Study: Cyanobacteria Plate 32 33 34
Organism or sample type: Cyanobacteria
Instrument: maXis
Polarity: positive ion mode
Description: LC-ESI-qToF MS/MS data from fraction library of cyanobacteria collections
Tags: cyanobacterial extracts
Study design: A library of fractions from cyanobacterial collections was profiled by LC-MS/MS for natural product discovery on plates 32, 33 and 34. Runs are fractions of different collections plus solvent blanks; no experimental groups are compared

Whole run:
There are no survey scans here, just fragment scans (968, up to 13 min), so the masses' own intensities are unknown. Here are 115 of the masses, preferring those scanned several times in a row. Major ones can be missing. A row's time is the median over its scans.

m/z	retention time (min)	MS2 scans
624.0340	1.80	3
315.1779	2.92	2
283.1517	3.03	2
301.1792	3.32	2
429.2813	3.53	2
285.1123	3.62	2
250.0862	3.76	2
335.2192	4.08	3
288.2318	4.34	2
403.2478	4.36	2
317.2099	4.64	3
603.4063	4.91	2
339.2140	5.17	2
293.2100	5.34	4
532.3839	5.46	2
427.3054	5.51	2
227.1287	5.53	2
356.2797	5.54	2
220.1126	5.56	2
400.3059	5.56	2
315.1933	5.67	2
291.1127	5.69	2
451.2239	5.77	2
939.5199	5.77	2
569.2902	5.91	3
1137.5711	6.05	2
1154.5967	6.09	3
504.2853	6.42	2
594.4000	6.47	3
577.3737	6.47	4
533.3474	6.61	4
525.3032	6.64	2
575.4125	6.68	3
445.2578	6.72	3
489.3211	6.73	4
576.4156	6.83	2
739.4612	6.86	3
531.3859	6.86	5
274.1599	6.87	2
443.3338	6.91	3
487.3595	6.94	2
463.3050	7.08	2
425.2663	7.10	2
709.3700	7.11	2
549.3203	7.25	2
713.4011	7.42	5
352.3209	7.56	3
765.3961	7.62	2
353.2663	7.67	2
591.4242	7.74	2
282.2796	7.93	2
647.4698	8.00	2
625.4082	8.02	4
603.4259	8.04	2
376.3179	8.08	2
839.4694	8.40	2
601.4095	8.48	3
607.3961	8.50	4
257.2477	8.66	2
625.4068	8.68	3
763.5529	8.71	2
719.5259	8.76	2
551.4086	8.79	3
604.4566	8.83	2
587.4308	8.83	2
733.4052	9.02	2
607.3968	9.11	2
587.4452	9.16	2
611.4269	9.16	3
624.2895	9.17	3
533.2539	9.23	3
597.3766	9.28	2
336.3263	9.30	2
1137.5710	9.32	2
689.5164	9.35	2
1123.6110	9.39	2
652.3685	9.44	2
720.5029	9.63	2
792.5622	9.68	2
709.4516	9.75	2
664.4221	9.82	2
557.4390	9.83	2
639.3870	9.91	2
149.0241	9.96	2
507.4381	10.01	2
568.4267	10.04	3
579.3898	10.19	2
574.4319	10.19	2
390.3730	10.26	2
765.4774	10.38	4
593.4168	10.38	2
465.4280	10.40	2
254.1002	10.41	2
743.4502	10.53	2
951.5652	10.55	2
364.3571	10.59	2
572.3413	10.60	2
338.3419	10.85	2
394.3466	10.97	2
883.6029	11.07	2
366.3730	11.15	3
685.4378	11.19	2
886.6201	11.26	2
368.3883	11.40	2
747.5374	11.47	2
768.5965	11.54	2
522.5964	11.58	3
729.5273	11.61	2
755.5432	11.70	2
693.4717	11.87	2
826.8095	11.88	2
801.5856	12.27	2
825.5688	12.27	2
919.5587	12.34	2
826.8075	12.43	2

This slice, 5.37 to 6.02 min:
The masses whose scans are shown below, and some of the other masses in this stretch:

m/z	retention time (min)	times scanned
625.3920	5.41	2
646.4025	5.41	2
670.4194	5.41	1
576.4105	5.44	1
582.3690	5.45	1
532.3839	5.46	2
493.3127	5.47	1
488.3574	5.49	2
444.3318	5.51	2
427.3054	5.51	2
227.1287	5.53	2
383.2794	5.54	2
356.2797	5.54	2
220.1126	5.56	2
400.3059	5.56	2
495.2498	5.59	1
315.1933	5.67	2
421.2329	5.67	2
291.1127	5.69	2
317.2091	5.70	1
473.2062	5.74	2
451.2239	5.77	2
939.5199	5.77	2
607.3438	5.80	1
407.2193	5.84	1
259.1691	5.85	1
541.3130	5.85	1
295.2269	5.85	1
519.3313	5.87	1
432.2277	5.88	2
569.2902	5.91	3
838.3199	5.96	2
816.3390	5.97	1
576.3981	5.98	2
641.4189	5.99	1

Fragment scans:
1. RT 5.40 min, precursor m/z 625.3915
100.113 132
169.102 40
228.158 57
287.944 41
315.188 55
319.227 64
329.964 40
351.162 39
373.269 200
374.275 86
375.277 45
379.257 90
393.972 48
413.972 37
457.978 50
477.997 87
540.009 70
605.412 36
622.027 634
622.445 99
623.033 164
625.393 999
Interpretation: Best ion formula, uncertain: C34H57O10+. This spectrum alone may not be enough to confirm it. Some main peaks are unassigned, so the spectrum may be mixed.

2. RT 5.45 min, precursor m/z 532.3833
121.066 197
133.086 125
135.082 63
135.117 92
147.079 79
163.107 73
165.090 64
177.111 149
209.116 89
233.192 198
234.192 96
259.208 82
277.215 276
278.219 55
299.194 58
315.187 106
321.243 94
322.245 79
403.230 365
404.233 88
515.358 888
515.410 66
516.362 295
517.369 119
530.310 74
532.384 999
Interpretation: Best ion formula, uncertain: C28H54NO8+. Another ion of the same compound would help confirm this. (p = 0.52).
Peaks: 121.066: C8H9O+; 135.117: C10H15+; 165.090: C10H13O2+; 209.116: C12H17O3+; 277.215: C18H29O2+; 403.230: C20H35O8+; 515.358: C28H51O8+ (NH3 lost); 532.384: C28H54NO8+ (precursor)

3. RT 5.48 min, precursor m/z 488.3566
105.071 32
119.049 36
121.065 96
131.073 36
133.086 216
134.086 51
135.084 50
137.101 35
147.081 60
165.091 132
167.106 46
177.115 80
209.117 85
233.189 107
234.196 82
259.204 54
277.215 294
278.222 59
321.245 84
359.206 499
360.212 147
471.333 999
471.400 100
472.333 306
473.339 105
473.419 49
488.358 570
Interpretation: [M+NH4]+ of C26H46O7, probably CC(C)(C)CC(C)(C)c1ccc(OCCOCCOCCOCCOCCOCCO)cc1. (p = 0.75). Class: Benzene and substituted derivatives.
Peaks: 121.065: C8H9O+; 147.081: C10H11O+; 165.091: C10H13O2+; 167.106: C10H15O2+; 209.117: C12H17O3+; 233.189: C16H25O+ (piece *CCOc1ccc(C(C)(C)CC(C)(C)C)cc1); 259.204: C18H27O+; 359.206: C18H31O7+ (piece *c1ccc(OCCOCCOCCOCCOCCOCCO)cc1); 471.333: C26H47O7+ (NH3 lost); 488.358: C26H50NO7+ (precursor)
Structure candidates for C26H46O7 [M+NH4]+, most likely first: CC(C)(C)CC(C)(C)c1ccc(OCCOCCOCCOCCOCCOCCO)cc1: 0.75; not listed: 0.25

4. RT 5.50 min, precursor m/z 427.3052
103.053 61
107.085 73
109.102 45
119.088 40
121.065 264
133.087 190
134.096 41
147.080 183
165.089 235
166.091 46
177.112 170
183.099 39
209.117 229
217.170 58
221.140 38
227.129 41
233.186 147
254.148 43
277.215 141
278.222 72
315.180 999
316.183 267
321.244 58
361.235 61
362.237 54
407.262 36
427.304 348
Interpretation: [M+H]+ of C24H42O6, probably CC(C)(C)CC(C)(C)c1ccc(OCCOCCOCCOCCOCCO)cc1. (p = 0.71).
Peaks: 107.085: C8H11+; 109.102: C8H13+; 121.065: C8H9O+; 147.080: C10H11O+; 209.117: C12H17O3+; 227.129: C12H19O4+; 277.215: C18H29O2+ (piece *CCOCCOc1ccc(C(C)(C)CC(C)(C)C)cc1); 315.180: C16H27O6+ (piece *c1ccc(OCCOCCOCCOCCOCCO)cc1); 321.244: C20H33O3+ (piece *CCOCCOCCOc1ccc(C(C)(C)CC(C)(C)C)cc1); 361.235: C22H33O4+; 427.304: C24H43O6+ (precursor)
Structure candidates for C24H42O6 [M+H]+, most likely first: CC(C)(C)CC(C)(C)c1ccc(OCCOCCOCCOCCOCCO)cc1: 0.71; not listed: 0.29

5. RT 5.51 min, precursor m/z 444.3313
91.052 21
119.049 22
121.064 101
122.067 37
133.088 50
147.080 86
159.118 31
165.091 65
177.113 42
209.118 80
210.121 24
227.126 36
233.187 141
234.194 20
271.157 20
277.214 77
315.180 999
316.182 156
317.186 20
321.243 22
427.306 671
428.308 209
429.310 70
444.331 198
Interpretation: Elutes with scan 4, and together they fit one molecule, C24H42O6, as [M+H]+ there and [M+NH4]+ here. [M+NH4]+ of C24H42O6, probably CC(C)(C)CC(C)(C)c1ccc(OCCOCCOCCOCCOCCO)cc1. (p = 0.74). Class: Benzene and substituted derivatives.
Peaks: 121.064: C8H9O+; 147.080: C10H11O+; 165.091: C10H13O2+; 209.118: C12H17O3+; 315.180: C16H27O6+ (piece *c1ccc(OCCOCCOCCOCCOCCO)cc1); 427.306: C24H43O6+ (NH3 lost); 444.331: C24H46NO6+ (precursor)
Structure candidates for C24H42O6 [M+NH4]+, most likely first: CC(C)(C)CC(C)(C)c1ccc(OCCOCCOCCOCCOCCO)cc1: 0.74; CCCCCC(C)(C)c1ccc(OCCOCCOCCOCCOCCO)cc1: 0.05; not listed: 0.21

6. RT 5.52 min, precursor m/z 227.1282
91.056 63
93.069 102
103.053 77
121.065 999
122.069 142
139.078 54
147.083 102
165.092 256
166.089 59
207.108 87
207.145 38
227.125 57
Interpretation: C12H19O4+; most likely C12H18O4 as [M+H]+. No structure assigned. A better scan would help confirm this. (p = 0.71).
Peaks: 93.069: C7H9+; 103.053: C8H7+; 121.065: C8H9O+

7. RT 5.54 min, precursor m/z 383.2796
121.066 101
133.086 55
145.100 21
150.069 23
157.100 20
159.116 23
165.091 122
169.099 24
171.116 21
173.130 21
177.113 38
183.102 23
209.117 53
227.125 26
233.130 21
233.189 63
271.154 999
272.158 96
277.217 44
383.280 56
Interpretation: Tentatively Triton X-45(n=4), CC(C)(C)CC(C)(C)c1ccc(OCCOCCOCCOCCO)cc1 (C22H38O5, [M+H]+). (p = 0.69). Class: Benzene and substituted derivatives.
Peaks: 121.066: C8H9O+; 165.091: C10H13O2+; 209.117: C12H17O3+; 233.189: C16H25O+; 271.154: C14H23O5+; 277.217: C18H29O2+; 383.280: C22H39O5+ (precursor)
Structure candidates for C22H38O5 [M+H]+, most likely first: Triton X-45(n=4), CC(C)(C)CC(C)(C)c1ccc(OCCOCCOCCOCCO)cc1: 0.69; CCCCCC(C)(C)c1ccc(OCCOCCOCCOCCO)cc1: 0.04; not listed: 0.27

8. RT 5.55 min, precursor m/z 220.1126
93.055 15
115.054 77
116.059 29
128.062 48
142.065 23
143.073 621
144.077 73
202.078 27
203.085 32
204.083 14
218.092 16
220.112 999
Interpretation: Tentatively N-Phenyl-1-naphthylamine, c1ccc(Nc2cccc3ccccc23)cc1 (C16H13N, [M+H]+). (p = 0.58). Class: Naphthalenes.
Peaks: 115.054: C9H7+; 143.073: C10H9N+•; 203.085: C16H11+ (NH3 lost); 220.112: C16H14N+ (precursor)
Structure candidates for C16H13N [M+H]+, most likely first: N-Phenyl-1-naphthylamine, c1ccc(Nc2cccc3ccccc23)cc1: 0.58; N-Phenyl-2-naphthylamine, c1ccc(Nc2ccc3ccccc3c2)cc1: 0.28; C1=CC(=CNc2ccc3ccccc3c2)C=C1: 0.04; not listed: 0.10

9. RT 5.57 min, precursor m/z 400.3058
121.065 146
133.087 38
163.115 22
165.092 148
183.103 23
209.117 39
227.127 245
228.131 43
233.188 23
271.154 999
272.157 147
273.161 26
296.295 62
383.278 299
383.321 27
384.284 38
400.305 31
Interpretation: Comes out with scan 7, and the two masses fit one molecule, C22H38O5, as [M+H]+ there and [M+NH4]+ here. Tentatively Triton X-45(n=4), CC(C)(C)CC(C)(C)c1ccc(OCCOCCOCCOCCO)cc1 (C22H38O5, [M+NH4]+). (p = 0.66). Class: Benzene and substituted derivatives.
Peaks: 121.065: C8H9O+; 165.092: C10H13O2+; 227.127: C12H19O4+; 271.154: C14H23O5+; 296.295: C19H38NO+; 383.278: C22H39O5+ (NH3 lost); 400.305: C22H42NO5+ (precursor)
Structure candidates for C22H38O5 [M+NH4]+, most likely first: Triton X-45(n=4), CC(C)(C)CC(C)(C)c1ccc(OCCOCCOCCOCCO)cc1: 0.66; CCCCCC(C)(C)c1ccc(OCCOCCOCCOCCO)cc1: 0.03; not listed: 0.31

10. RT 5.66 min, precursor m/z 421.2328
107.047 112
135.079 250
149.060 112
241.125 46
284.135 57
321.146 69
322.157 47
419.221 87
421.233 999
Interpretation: Tentatively Tri(butoxyethyl)phosphate, CCCCOCCOP(=O)(OCCOCCCC)OCCOCCCC (C18H39O7P, [M+Na]+). (p = 0.64). Class: Organic phosphoric acids and derivatives. A better scan would help confirm this.
Peaks: 135.079: C9H11O+; 149.060: C9H9O2+; 321.146: C12H27NaO6P+; 421.233: C18H39NaO7P+ (precursor)
Structure candidates for C18H39O7P [M+Na]+, most likely first: Tri(butoxyethyl)phosphate, CCCCOCCOP(=O)(OCCOCCCC)OCCOCCCC: 0.75; not listed: 0.25

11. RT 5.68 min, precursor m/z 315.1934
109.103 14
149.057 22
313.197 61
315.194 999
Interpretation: Best ion formula, uncertain: C18H28NaO3+. Another ion of the same compound would help confirm this.

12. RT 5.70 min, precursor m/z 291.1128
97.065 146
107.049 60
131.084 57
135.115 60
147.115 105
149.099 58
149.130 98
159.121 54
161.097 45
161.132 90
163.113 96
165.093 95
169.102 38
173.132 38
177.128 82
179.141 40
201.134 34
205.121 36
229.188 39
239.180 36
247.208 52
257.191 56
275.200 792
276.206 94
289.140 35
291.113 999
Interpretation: Best ion formula, uncertain: C15H21ClNaO2+. Another ion of the same compound would help confirm this.

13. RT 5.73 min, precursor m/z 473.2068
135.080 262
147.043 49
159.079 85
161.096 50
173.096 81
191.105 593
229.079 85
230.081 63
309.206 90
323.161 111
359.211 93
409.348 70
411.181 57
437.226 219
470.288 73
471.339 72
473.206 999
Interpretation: [M+Na]+ of C25H35ClO5; a weak lead is CCCCOCC(O)COc1ccc(C(C)(C)c2ccc(OCC(O)CCl)cc2)cc1 or something close to it. (p = 0.51). Class: Benzene and substituted derivatives.
Peaks: 135.080: C9H11O+; 147.043: C9H7O2+; 159.079: C9H12NaO+; 161.096: C11H13O+; 173.096: C12H13O+; 191.105: C10H16NaO2+; 309.206: C18H29O4+; 473.206: C25H35ClNaO5+ (precursor)
Structure candidates for C25H35ClO5 [M+Na]+, most likely first: CCCCOCC(O)COc1ccc(C(C)(C)c2ccc(OCC(O)CCl)cc2)cc1: 0.43; not listed: 0.57

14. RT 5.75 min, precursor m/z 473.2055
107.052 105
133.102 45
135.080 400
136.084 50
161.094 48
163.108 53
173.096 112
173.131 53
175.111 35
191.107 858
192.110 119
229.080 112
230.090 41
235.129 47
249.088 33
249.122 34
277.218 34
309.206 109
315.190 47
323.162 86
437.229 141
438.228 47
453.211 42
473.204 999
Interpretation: [M+Na]+ of C25H35ClO5; a weak lead is CCCCOCC(O)COc1ccc(C(C)(C)c2ccc(OCC(O)CCl)cc2)cc1 or something close to it. (p = 0.51). Class: Benzene and substituted derivatives.
Peaks: 133.102: C10H13+; 135.080: C9H11O+; 161.094: C9H14NaO+; 173.096: C12H13O+; 173.131: C13H17+; 175.111: C12H15O+; 191.107: C12H15O2+; 235.129: C12H20NaO3+; 309.206: C18H29O4+; 437.229: C25H34NaO5+ (HCl lost); 473.204: C25H35ClNaO5+ (precursor)
Structure candidates for C25H35ClO5 [M+Na]+, most likely first: CCCCOCC(O)COc1ccc(C(C)(C)c2ccc(OCC(O)CCl)cc2)cc1: 0.43; not listed: 0.57

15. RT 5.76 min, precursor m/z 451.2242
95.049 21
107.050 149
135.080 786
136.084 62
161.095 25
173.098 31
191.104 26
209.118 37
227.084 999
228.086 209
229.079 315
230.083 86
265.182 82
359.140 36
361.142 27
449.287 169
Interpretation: Elutes with scan 13, and together they fit one molecule, C25H35ClO5, as [M+Na]+ there and [M+H]+ here. The ion is then C25H36ClO5+.
Peaks: 107.050: C7H7O+; 135.080: C9H11O+; 229.079: C15H14Cl+

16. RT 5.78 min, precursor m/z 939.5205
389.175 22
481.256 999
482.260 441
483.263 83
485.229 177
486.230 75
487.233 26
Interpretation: Best ion formula, uncertain: C54H76NaO12+. Another ion of the same compound would help confirm this. (p = 0.61)

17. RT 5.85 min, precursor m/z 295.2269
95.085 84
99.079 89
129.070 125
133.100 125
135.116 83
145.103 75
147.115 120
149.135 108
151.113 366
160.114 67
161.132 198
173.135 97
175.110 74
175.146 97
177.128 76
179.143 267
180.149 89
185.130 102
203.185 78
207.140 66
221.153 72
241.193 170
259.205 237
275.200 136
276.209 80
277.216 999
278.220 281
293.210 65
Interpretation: C18H31O3+; most likely C18H30O3 as [M+H]+. No structure assigned. (p = 0.85).
Peaks: 95.085: C7H11+; 99.079: C6H11O+; 129.070: C10H9+; 135.116: C10H15+; 151.113: C10H15O+; 161.132: C12H17+; 177.128: C12H17O+; 179.143: C12H19O+; 221.153: C14H21O2+ (C4H10O lost); 259.205: C18H27O+ (2 H2O lost); 277.216: C18H29O2+ (H2O lost)

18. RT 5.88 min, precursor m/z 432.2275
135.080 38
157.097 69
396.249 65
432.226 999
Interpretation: C23H36ClNNaO3+; most likely C23H36ClNO3 as [M+Na]+. No structure assigned. Another ion of the same compound would help confirm this. (p = 0.72).
Peaks: 135.080: C9H11O+; 396.249: C23H35NNaO3+ (HCl lost); 432.226: C23H36ClNNaO3+ (precursor)

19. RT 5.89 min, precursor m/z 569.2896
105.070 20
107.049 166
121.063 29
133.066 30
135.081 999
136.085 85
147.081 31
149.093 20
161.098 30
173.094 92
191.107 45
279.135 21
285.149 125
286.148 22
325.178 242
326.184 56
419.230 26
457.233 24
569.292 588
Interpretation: [M+H]+ of C36H40O6; a weak lead is CC(C)(c1ccc(O)cc1)c1ccc(OCC(O)COc2ccc(C(C)(C)c3ccc(OCC4CO4)cc3)cc2)cc1 or something close to it. (p = 0.51).
Peaks: 107.049: C7H7O+; 135.081: C9H11O+; 191.107: C12H15O2+; 285.149: C18H21O3+; 325.178: C21H25O3+; 569.292: C36H41O6+ (precursor)

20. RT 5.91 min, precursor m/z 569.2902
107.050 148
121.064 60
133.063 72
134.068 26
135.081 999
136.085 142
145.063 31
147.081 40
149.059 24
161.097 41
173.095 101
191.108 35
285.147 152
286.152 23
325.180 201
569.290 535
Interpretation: [M+H]+ of C36H40O6; a weak lead is CC(C)(c1ccc(O)cc1)c1ccc(OCC(O)COc2ccc(C(C)(C)c3ccc(OCC4CO4)cc3)cc2)cc1 or something close to it. (p = 0.51).
Peaks: 107.050: C7H7O+; 121.064: C8H9O+; 135.081: C9H11O+; 161.097: C11H13O+; 285.147: C18H21O3+; 325.180: C21H25O3+; 569.290: C36H41O6+ (precursor)

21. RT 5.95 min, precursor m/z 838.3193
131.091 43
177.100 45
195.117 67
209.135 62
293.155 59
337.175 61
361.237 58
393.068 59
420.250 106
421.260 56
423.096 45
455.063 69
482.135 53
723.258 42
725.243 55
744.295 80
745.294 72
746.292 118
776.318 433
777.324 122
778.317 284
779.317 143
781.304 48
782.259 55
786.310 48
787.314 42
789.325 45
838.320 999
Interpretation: Precursor loses C4H8 to 782.259.

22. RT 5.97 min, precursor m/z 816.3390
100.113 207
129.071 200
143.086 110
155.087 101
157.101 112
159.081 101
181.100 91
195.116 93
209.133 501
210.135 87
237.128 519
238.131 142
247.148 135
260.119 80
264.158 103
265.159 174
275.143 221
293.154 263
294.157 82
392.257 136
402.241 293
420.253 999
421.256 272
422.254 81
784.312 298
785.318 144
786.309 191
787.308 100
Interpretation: Precursor loses CH4O to 784.312. Fragments with one fitting formula: 157.101 C12H13+, 143.086 C11H11+, 129.071 C10H9+, 100.113 C6H14N+.

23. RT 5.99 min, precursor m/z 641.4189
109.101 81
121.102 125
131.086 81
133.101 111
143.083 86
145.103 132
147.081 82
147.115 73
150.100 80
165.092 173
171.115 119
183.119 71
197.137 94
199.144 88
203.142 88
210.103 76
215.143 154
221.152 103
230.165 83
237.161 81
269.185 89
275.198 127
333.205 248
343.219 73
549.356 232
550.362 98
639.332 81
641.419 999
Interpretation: Fragments with one fitting formula: 133.101 C10H13+, 131.086 C10H11+, 121.102 C9H13+, 109.101 C8H13+.

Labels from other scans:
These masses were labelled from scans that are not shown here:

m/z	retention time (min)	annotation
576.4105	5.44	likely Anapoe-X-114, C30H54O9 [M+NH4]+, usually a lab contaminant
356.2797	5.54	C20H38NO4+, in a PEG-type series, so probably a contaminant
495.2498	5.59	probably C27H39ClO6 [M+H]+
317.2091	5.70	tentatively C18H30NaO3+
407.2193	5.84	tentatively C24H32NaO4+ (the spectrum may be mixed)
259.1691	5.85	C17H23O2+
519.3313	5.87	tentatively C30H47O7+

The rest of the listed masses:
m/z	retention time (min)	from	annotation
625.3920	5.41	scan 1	tentatively C34H57O10+ (the spectrum may be mixed)
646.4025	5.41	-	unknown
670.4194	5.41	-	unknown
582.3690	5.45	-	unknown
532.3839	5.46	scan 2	tentatively C28H54NO8+, in a PEG-type series, so probably a contaminant
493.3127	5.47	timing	probably [M+Na]+ of the molecule that gives 488.3574 (C26H46O7), usually a lab contaminant
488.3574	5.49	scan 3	likely CC(C)(C)CC(C)(C)c1ccc(OCCOCCOCCOCCOCCOCCO)cc1, C26H46O7 [M+NH4]+, usually a lab contaminant
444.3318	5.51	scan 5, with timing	probably [M+NH4]+ of the molecule that gives 427.3054 (likely CC(C)(C)CC(C)(C)c1ccc(OCCOCCOCCOCCOCCO)cc1), usually a lab contaminant
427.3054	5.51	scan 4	likely CC(C)(C)CC(C)(C)c1ccc(OCCOCCOCCOCCOCCO)cc1, C24H42O6 [M+H]+, usually a lab contaminant
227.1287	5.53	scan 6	probably C12H18O4 [M+H]+
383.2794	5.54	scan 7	tentatively Triton X-45(n=4), C22H38O5 [M+H]+, usually a lab contaminant
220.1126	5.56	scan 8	tentatively N-Phenyl-1-naphthylamine, C16H13N [M+H]+, usually a lab contaminant
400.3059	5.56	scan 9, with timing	probably [M+NH4]+ of the molecule that gives 383.2794 (tentatively Triton X-45(n=4)), usually a lab contaminant
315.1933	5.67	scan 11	tentatively C18H28NaO3+
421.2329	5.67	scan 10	tentatively Tri(butoxyethyl)phosphate, C18H39O7P [M+Na]+, usually a lab contaminant
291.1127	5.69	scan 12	tentatively C15H21ClNaO2+
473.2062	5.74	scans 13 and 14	tentatively CCCCOCC(O)COc1ccc(C(C)(C)c2ccc(OCC(O)CCl)cc2)cc1 or an isomer, C25H35ClO5 [M+Na]+, usually a lab contaminant
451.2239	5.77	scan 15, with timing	probably [M+H]+ of the molecule that gives 473.2062 (C25H35ClO5), usually a lab contaminant
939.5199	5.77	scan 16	tentatively C54H76NaO12+
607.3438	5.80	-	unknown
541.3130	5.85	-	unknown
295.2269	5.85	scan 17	probably C18H30O3 [M+H]+
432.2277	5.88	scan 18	probably C23H36ClNO3 [M+Na]+
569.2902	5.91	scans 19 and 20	tentatively CC(C)(c1ccc(O)cc1)c1ccc(OCC(O)COc2ccc(C(C)(C)c3ccc(OCC4CO4)cc3)cc2)cc1 or an isomer, C36H40O6 [M+H]+, usually a lab contaminant
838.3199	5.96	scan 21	unknown
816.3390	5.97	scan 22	unknown
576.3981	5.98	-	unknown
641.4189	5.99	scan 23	unknown

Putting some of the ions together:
- At 5.49 min, 2 masses probably come from one molecule, likely CC(C)(C)CC(C)(C)c1ccc(OCCOCCOCCOCCOCCOCCO)cc1 (C26H46O7), usually a lab contaminant: 488.3574 [M+NH4]+ and 493.3127 [M+Na]+.
- At 5.51 min, 2 masses probably come from one molecule, likely CC(C)(C)CC(C)(C)c1ccc(OCCOCCOCCOCCOCCO)cc1 (C24H42O6), usually a lab contaminant: 427.3054 [M+H]+ and 444.3318 [M+NH4]+.
- At 5.54 min, 2 masses probably come from one molecule, tentatively Triton X-45(n=4) (C22H38O5), usually a lab contaminant: 383.2794 [M+H]+ and 400.3059 [M+NH4]+.
- At 5.74 min, 2 masses probably come from one molecule, tentatively CCCCOCC(O)COc1ccc(C(C)(C)c2ccc(OCC(O)CCl)cc2)cc1 or an isomer (C25H35ClO5), usually a lab contaminant: 473.2062 [M+Na]+ and 451.2239 [M+H]+.